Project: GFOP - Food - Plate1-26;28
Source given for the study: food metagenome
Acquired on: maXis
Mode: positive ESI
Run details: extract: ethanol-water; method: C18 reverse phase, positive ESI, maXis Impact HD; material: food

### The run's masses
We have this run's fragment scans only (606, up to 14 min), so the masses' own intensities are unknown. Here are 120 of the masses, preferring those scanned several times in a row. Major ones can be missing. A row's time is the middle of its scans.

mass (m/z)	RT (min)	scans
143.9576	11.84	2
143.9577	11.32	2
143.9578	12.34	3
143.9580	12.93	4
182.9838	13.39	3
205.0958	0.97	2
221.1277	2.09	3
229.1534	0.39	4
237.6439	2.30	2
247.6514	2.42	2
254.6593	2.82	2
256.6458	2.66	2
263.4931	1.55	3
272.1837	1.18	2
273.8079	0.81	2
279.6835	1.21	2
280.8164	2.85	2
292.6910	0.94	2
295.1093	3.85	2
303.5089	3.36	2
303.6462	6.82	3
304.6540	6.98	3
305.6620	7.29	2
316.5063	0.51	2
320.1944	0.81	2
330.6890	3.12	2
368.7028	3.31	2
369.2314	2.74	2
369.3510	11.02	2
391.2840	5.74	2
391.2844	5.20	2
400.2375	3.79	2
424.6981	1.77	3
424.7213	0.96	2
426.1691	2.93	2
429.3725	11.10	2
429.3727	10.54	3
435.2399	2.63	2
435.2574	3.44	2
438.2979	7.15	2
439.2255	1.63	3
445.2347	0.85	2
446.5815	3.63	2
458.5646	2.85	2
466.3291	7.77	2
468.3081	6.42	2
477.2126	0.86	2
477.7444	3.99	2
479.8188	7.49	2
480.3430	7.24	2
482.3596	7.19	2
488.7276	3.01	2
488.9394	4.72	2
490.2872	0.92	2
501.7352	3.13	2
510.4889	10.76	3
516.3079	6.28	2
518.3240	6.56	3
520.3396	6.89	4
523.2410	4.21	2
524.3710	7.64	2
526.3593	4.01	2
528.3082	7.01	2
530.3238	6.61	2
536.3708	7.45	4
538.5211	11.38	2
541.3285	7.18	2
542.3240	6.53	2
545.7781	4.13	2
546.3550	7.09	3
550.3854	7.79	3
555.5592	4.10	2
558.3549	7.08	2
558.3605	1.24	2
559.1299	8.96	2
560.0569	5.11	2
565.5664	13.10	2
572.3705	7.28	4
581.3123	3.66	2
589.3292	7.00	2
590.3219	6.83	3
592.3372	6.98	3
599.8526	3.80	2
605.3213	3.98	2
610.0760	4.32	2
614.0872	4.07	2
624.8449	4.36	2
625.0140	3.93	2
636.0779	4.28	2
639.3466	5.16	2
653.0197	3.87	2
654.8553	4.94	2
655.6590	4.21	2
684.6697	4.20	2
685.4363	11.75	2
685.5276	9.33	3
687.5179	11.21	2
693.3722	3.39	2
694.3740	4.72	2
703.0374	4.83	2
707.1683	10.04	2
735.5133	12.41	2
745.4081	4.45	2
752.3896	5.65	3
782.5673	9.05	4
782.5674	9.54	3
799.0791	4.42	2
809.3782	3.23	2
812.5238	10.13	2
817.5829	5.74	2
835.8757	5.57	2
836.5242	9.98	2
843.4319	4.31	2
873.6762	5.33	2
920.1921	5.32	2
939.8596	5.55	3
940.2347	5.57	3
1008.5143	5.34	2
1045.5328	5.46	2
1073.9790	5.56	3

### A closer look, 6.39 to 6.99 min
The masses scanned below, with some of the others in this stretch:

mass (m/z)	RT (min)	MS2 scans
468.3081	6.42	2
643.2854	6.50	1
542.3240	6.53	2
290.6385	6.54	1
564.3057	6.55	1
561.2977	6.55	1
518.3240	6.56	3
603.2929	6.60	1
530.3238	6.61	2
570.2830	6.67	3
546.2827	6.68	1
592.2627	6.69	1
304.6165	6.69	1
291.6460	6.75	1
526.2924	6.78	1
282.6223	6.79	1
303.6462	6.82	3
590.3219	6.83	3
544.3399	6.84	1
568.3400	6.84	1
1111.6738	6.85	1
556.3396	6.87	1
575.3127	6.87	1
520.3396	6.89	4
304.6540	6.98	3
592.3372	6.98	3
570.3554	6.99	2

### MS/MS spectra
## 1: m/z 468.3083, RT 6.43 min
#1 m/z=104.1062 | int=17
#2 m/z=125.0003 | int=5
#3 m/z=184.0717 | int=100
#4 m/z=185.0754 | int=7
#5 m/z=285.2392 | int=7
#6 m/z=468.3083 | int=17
Fragments are those of a lysophosphatidylcholine. Mass fits LPC 14:0, C22H46NO7P, as [M+H]+. Branching and the place of the chain on the backbone are not determined.
Peak assignments: m/z 468.3083 precursor; m/z 285.2392 C17H33O3+; m/z 184.0717 C5H15NO4P+; m/z 104.1062 C5H14NO+

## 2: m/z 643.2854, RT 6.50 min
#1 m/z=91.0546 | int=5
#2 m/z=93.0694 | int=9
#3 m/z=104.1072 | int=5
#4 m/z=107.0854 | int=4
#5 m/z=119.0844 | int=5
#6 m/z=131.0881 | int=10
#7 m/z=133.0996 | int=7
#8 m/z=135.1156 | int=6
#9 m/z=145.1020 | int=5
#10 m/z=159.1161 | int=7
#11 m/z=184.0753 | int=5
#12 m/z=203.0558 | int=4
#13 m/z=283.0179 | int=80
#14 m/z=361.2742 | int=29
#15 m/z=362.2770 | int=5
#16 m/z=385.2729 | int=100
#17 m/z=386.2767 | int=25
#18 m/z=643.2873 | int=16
Likely the lipid LPI 20:4 (C29H49O12P, [M+Na]+). A better scan would help confirm this. Confidence 0.82.
Peak assignments: m/z 643.2873 precursor; m/z 385.2729 C25H37O3+; m/z 283.0179 C6H13NaO9P+; m/z 159.1161 C12H15+; m/z 135.1156 C10H15+; m/z 133.0996 C10H13+; m/z 119.0844 C9H11+; m/z 107.0854 C8H11+; m/z 93.0694 C7H9+; m/z 91.0546 C7H7+

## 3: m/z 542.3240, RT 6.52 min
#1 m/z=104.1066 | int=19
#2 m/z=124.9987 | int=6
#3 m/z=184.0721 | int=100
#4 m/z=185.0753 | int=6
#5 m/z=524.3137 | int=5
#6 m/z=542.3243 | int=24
LPC 20:5, C28H48NO7P, [M+H]+; lysophosphatidylcholine by its class-specific fragments.
Peak assignments: m/z 542.3243 precursor; m/z 184.0721 C5H15NO4P+; m/z 124.9987 C2H6O4P+; m/z 104.1066 C5H14NO+

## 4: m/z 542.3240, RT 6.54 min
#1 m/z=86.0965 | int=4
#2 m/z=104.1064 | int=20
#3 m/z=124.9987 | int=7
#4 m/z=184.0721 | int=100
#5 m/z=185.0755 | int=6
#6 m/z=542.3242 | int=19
[M+H]+ of LPC 20:5, C28H48NO7P (rule-based lipid annotation).
Peak assignments: m/z 542.3242 precursor; m/z 184.0721 C5H15NO4P+; m/z 124.9987 C2H6O4P+; m/z 104.1064 C5H14NO+; m/z 86.0965 C5H12N+

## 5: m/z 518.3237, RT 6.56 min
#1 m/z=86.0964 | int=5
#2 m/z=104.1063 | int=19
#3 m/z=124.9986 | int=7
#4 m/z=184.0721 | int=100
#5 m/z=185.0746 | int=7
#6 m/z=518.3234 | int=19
Lipid: LPC 18:3 (C26H48NO7P, [M+H]+).
Peak assignments: m/z 518.3234 precursor; m/z 184.0721 C5H15NO4P+; m/z 124.9986 C2H6O4P+; m/z 104.1063 C5H14NO+; m/z 86.0964 C5H12N+

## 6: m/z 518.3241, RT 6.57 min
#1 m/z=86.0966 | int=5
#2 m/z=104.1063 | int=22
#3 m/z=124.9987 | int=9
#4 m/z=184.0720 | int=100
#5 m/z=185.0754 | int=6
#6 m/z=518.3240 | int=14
Fragments are those of a lysophosphatidylcholine. Mass fits LPC 18:3, C26H48NO7P, as [M+H]+. The chain is known only by its carbons and double bonds.
Peak assignments: m/z 518.3240 precursor; m/z 184.0720 C5H15NO4P+; m/z 124.9987 C2H6O4P+; m/z 104.1063 C5H14NO+; m/z 86.0966 C5H12N+

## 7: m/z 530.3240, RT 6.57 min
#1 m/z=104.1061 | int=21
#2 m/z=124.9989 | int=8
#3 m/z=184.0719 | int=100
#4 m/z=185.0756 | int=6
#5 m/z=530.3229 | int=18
Level 3: LPC 19:4 | C27H48NO7P | [M+H]+. The chain is known only by its carbons and double bonds.
Peak assignments: m/z 530.3229 precursor; m/z 184.0719 C5H15NO4P+; m/z 124.9989 C2H6O4P+; m/z 104.1061 C5H14NO+

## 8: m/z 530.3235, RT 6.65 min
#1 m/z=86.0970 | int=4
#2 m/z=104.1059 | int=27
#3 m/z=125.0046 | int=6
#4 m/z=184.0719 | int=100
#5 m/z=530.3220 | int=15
LPC 19:4, C27H48NO7P, [M+H]+; lysophosphatidylcholine by its class-specific fragments.
Peak assignments: m/z 530.3220 precursor; m/z 184.0719 C5H15NO4P+; m/z 104.1059 C5H14NO+

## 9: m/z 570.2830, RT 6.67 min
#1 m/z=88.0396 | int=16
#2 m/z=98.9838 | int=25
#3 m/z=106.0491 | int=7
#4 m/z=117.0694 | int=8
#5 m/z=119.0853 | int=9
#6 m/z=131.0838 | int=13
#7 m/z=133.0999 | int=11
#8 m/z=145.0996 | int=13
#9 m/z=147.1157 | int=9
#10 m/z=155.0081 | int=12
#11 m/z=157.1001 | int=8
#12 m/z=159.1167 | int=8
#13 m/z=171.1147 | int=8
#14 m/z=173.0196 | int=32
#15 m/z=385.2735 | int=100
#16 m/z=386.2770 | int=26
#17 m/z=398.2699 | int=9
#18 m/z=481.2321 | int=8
Tentative: LPS 22:6 (C28H44NO9P, [M+H]+). The chain is known only by its carbons and double bonds.
Peak assignments: m/z 385.2735 C25H37O3+; m/z 173.0196 C3H10O6P+; m/z 159.1167 C12H15+; m/z 157.1001 C12H13+; m/z 147.1157 C11H15+; m/z 145.0996 C11H13+; m/z 133.0999 C10H13+; m/z 131.0838 C10H11+; m/z 119.0853 C9H11+; m/z 117.0694 C9H9+; m/z 106.0491 C3H8NO3+; m/z 98.9838 H4O4P+

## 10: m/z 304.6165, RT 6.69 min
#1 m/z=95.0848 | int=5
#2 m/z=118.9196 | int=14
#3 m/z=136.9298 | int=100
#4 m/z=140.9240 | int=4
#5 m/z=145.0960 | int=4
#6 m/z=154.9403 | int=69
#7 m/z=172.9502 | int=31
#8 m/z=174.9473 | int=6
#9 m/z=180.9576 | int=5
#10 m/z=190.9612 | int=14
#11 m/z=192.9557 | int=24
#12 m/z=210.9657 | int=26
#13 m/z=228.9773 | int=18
Reads as inorganic or metal-containing ion. Confidence 0.80.

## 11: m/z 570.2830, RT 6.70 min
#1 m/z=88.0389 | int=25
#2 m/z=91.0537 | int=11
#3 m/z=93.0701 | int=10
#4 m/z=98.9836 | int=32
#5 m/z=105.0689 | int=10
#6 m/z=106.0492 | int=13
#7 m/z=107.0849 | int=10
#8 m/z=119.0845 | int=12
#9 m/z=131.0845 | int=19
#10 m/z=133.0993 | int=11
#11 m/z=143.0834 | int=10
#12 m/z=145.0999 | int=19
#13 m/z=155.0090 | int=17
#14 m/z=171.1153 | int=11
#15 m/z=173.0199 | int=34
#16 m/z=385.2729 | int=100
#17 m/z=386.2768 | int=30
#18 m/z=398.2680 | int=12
C28H44NO9P, seen as [M+H]+: LPS 22:6. The chain is known only by its carbons and double bonds.
Peak assignments: m/z 398.2680 C25H36NO3+; m/z 385.2729 C25H37O3+; m/z 173.0199 C3H10O6P+; m/z 171.1153 C13H15+; m/z 155.0090 C3H8O5P+; m/z 145.0999 C11H13+; m/z 131.0845 C10H11+; m/z 119.0845 C9H11+; m/z 107.0849 C8H11+; m/z 106.0492 C3H8NO3+; m/z 105.0689 C8H9+; m/z 98.9836 H4O4P+; m/z 93.0701 C7H9+; m/z 91.0537 C7H7+

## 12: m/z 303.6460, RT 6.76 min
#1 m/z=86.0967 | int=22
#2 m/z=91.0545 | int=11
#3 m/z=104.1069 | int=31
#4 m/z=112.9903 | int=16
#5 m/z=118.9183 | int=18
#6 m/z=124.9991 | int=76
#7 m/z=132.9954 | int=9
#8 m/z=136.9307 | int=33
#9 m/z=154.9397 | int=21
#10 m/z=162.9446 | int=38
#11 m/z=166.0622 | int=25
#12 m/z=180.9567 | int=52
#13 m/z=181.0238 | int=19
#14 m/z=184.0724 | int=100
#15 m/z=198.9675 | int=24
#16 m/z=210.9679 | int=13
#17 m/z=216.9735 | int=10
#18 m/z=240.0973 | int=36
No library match. No confident formula. Low-mass fragments fit 91.0545 C7H7+, 86.0967 C5H12N+.

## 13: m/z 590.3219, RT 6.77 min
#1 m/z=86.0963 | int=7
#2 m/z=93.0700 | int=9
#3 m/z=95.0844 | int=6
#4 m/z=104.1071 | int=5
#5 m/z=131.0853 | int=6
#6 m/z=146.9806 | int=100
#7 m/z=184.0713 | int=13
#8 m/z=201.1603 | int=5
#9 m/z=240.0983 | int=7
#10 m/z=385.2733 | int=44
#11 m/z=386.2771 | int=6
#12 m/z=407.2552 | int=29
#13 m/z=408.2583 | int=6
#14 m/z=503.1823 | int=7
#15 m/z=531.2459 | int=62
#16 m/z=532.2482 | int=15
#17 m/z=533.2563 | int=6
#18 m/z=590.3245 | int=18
A weak lead: LPC 22:6, C30H50NO7P, [M+Na]+. Confidence 0.67.
Peak assignments: m/z 590.3245 precursor; m/z 531.2459 C27H41NaO7P+; m/z 385.2733 C25H37O3+; m/z 146.9806 C2H5NaO4P+; m/z 131.0853 C10H11+; m/z 104.1071 C5H14NO+; m/z 95.0844 C7H11+; m/z 93.0700 C7H9+; m/z 86.0963 C5H12N+

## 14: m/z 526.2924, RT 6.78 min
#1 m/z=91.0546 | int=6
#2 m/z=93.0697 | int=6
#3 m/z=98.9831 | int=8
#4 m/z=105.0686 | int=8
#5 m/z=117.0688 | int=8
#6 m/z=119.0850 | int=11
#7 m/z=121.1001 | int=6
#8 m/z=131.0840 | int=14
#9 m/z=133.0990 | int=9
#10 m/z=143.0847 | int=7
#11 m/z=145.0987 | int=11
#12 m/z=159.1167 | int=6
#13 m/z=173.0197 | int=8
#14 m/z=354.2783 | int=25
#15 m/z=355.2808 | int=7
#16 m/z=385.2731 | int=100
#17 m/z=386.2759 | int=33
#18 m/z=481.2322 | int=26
LPE 22:6, C27H44NO7P, [M+H]+; lysophosphatidylethanolamine by its class-specific fragments.
Peak assignments: m/z 481.2322 C25H38O7P+; m/z 385.2731 C25H37O3+; m/z 354.2783 C24H36NO+; m/z 173.0197 C3H10O6P+; m/z 159.1167 C12H15+; m/z 143.0847 C11H11+; m/z 131.0840 C10H11+; m/z 121.1001 C9H13+; m/z 119.0850 C9H11+; m/z 117.0688 C9H9+; m/z 105.0686 C8H9+; m/z 98.9831 H4O4P+; m/z 93.0697 C7H9+; m/z 91.0546 C7H7+

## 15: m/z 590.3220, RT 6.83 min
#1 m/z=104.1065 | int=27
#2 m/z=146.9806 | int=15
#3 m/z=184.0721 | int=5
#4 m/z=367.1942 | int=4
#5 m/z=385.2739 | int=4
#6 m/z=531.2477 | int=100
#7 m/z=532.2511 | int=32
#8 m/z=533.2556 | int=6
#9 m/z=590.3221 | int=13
A weak lead: LPC 22:6, C30H50NO7P, [M+Na]+. Confidence 0.63.
Peak assignments: m/z 590.3221 precursor; m/z 531.2477 C27H41NaO7P+; m/z 146.9806 C2H5NaO4P+; m/z 104.1065 C5H14NO+

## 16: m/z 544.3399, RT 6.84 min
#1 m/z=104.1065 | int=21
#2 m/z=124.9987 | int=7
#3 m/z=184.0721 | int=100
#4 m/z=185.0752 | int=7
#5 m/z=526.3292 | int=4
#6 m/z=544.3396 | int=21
LPC 20:4, C28H50NO7P, [M+H]+; lysophosphatidylcholine by its class-specific fragments.
Peak assignments: m/z 544.3396 precursor; m/z 184.0721 C5H15NO4P+; m/z 124.9987 C2H6O4P+; m/z 104.1065 C5H14NO+

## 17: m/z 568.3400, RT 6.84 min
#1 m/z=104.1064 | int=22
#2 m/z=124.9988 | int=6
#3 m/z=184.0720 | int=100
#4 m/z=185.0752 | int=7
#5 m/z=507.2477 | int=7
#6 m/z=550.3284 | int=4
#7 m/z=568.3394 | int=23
Comes out with scan 13, and the two masses fit one molecule, C30H50NO7P, as [M+Na]+ there and [M+H]+ here. lysophosphatidylcholine; LPC 22:6; C30H50NO7P; [M+H]+.
Peak assignments: m/z 568.3394 precursor; m/z 550.3284 C30H49NO6P+; m/z 184.0720 C5H15NO4P+; m/z 124.9988 C2H6O4P+; m/z 104.1064 C5H14NO+

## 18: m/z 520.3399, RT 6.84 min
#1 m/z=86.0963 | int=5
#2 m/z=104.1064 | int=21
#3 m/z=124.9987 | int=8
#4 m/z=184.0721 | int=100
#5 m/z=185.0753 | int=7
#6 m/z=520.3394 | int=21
lysophosphatidylcholine; LPC 18:2; C26H50NO7P; [M+H]+.
Peak assignments: m/z 520.3394 precursor; m/z 184.0721 C5H15NO4P+; m/z 124.9987 C2H6O4P+; m/z 104.1064 C5H14NO+; m/z 86.0963 C5H12N+

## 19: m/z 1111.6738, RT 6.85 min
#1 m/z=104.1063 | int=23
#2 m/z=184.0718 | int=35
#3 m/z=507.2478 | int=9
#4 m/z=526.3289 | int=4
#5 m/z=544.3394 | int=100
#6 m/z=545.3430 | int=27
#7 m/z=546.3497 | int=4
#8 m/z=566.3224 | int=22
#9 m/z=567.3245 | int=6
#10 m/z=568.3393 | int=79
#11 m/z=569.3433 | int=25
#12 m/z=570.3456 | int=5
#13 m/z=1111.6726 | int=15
Composition C58H101N2O14P2+; not identified further. Another ion of the same compound would help confirm this. Much of the strong signal is not assigned to this ion.

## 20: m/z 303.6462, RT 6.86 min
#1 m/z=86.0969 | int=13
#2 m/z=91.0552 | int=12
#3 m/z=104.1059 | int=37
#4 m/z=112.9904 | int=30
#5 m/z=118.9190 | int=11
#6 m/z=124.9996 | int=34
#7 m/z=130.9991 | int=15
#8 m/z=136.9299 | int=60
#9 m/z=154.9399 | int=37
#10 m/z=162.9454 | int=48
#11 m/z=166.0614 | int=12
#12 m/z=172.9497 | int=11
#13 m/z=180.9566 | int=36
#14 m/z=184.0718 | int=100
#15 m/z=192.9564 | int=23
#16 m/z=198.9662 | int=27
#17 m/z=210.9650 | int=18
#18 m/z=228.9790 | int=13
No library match. No confident formula.

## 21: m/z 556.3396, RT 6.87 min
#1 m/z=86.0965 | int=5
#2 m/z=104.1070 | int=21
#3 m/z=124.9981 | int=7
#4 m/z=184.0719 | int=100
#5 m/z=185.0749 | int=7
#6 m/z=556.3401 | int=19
[M+H]+ of LPC 21:5, C29H50NO7P (rule-based lipid annotation).
Peak assignments: m/z 556.3401 precursor; m/z 184.0719 C5H15NO4P+; m/z 124.9981 C2H6O4P+; m/z 104.1070 C5H14NO+; m/z 86.0965 C5H12N+

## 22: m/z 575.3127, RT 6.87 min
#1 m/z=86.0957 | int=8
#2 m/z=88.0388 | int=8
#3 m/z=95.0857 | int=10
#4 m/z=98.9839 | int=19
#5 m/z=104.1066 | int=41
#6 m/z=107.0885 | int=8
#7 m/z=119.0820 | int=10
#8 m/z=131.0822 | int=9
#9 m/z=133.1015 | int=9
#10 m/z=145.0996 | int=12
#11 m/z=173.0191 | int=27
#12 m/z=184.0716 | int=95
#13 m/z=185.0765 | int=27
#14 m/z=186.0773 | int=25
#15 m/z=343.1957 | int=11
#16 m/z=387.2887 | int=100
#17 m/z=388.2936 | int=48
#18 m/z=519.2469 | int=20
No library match. No confident formula. Precursor loses C4H8 to 519.2469. Low-mass fragments fit 145.0996 C11H13+, 104.1066 C5H14NO+, 95.0857 C7H11+, 88.0388 C3H6NO2+, 86.0957 C5H12N+.

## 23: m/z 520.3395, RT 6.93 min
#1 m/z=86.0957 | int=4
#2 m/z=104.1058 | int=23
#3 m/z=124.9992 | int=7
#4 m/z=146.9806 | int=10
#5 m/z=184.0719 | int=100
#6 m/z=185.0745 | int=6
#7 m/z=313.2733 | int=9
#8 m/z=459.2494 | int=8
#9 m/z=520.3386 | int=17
A weak lead: LPC 18:2, C26H50NO7P, [M+H]+. Confidence 0.54.
Peak assignments: m/z 520.3386 precursor; m/z 313.2733 C19H37O3+; m/z 184.0719 C5H15NO4P+; m/z 124.9992 C2H6O4P+; m/z 104.1058 C5H14NO+; m/z 86.0957 C5H12N+

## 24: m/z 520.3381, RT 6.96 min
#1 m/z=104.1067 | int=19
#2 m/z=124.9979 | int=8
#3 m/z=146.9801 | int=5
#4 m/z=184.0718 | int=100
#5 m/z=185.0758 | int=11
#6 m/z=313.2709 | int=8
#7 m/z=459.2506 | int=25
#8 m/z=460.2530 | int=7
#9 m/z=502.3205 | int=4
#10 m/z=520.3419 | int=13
A weak lead: LPC 18:2, C26H50NO7P, [M+H]+. Confidence 0.54.
Peak assignments: m/z 520.3419 precursor; m/z 313.2709 C19H37O3+; m/z 184.0718 C5H15NO4P+; m/z 104.1067 C5H14NO+

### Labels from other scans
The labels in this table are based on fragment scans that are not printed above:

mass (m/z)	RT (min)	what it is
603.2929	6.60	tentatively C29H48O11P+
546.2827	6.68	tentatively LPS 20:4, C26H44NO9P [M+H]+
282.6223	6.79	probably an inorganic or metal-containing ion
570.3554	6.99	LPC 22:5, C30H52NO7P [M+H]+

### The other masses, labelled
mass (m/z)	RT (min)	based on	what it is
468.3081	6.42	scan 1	LPC 14:0, C22H46NO7P [M+H]+
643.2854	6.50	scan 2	likely LPI 20:4, C29H49O12P [M+Na]+
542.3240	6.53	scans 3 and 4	LPC 20:5, C28H48NO7P [M+H]+
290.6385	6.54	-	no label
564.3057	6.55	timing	probably [M+Na]+ of the molecule that gives 542.3240 (LPC 20:5)
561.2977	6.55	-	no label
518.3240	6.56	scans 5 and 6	LPC 18:3, C26H48NO7P [M+H]+
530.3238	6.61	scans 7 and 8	LPC 19:4, C27H48NO7P [M+H]+
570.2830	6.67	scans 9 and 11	putatively LPS 22:6, C28H44NO9P [M+H]+
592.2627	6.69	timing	probably [M+Na]+ of the molecule that gives 570.2830 (putatively LPS 22:6)
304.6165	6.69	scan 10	probably an inorganic or metal-containing ion
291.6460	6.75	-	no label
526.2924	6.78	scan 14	LPE 22:6, C27H44NO7P [M+H]+
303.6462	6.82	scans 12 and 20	no label
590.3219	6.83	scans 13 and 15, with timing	probably [M+Na]+ of the molecule that gives 568.3400 (LPC 22:6)
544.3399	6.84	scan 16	LPC 20:4, C28H50NO7P [M+H]+
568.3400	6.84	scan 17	LPC 22:6, C30H50NO7P [M+H]+
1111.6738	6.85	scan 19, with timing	probably [2M+H]+ of the molecule that gives 556.3396 (LPC 21:5)
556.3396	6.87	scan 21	LPC 21:5, C29H50NO7P [M+H]+
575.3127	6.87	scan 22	no label
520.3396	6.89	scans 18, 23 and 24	LPC 18:2, C26H50NO7P [M+H]+
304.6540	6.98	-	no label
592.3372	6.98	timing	probably [M+Na]+ of the molecule that gives 570.3554 (LPC 22:5)

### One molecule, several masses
- At 6.53 min, 2 masses probably come from one molecule, LPC 20:5 (C28H48NO7P): 542.3240 [M+H]+ and 564.3057 [M+Na]+.
- At 6.67 min, 2 masses probably come from one molecule, putatively LPS 22:6 (C28H44NO9P): 570.2830 [M+H]+ and 592.2627 [M+Na]+.
- At 6.84 min, 2 masses probably come from one molecule, LPC 22:6 (C30H50NO7P): 568.3400 [M+H]+ and 590.3219 [M+Na]+.
- At 6.87 min, 2 masses probably come from one molecule, LPC 21:5 (C29H50NO7P): 556.3396 [M+H]+ and 1111.6738 [2M+H]+.
- At 6.99 min, 2 masses probably come from one molecule, LPC 22:5 (C30H52NO7P): 570.3554 [M+H]+ and 592.3372 [M+Na]+.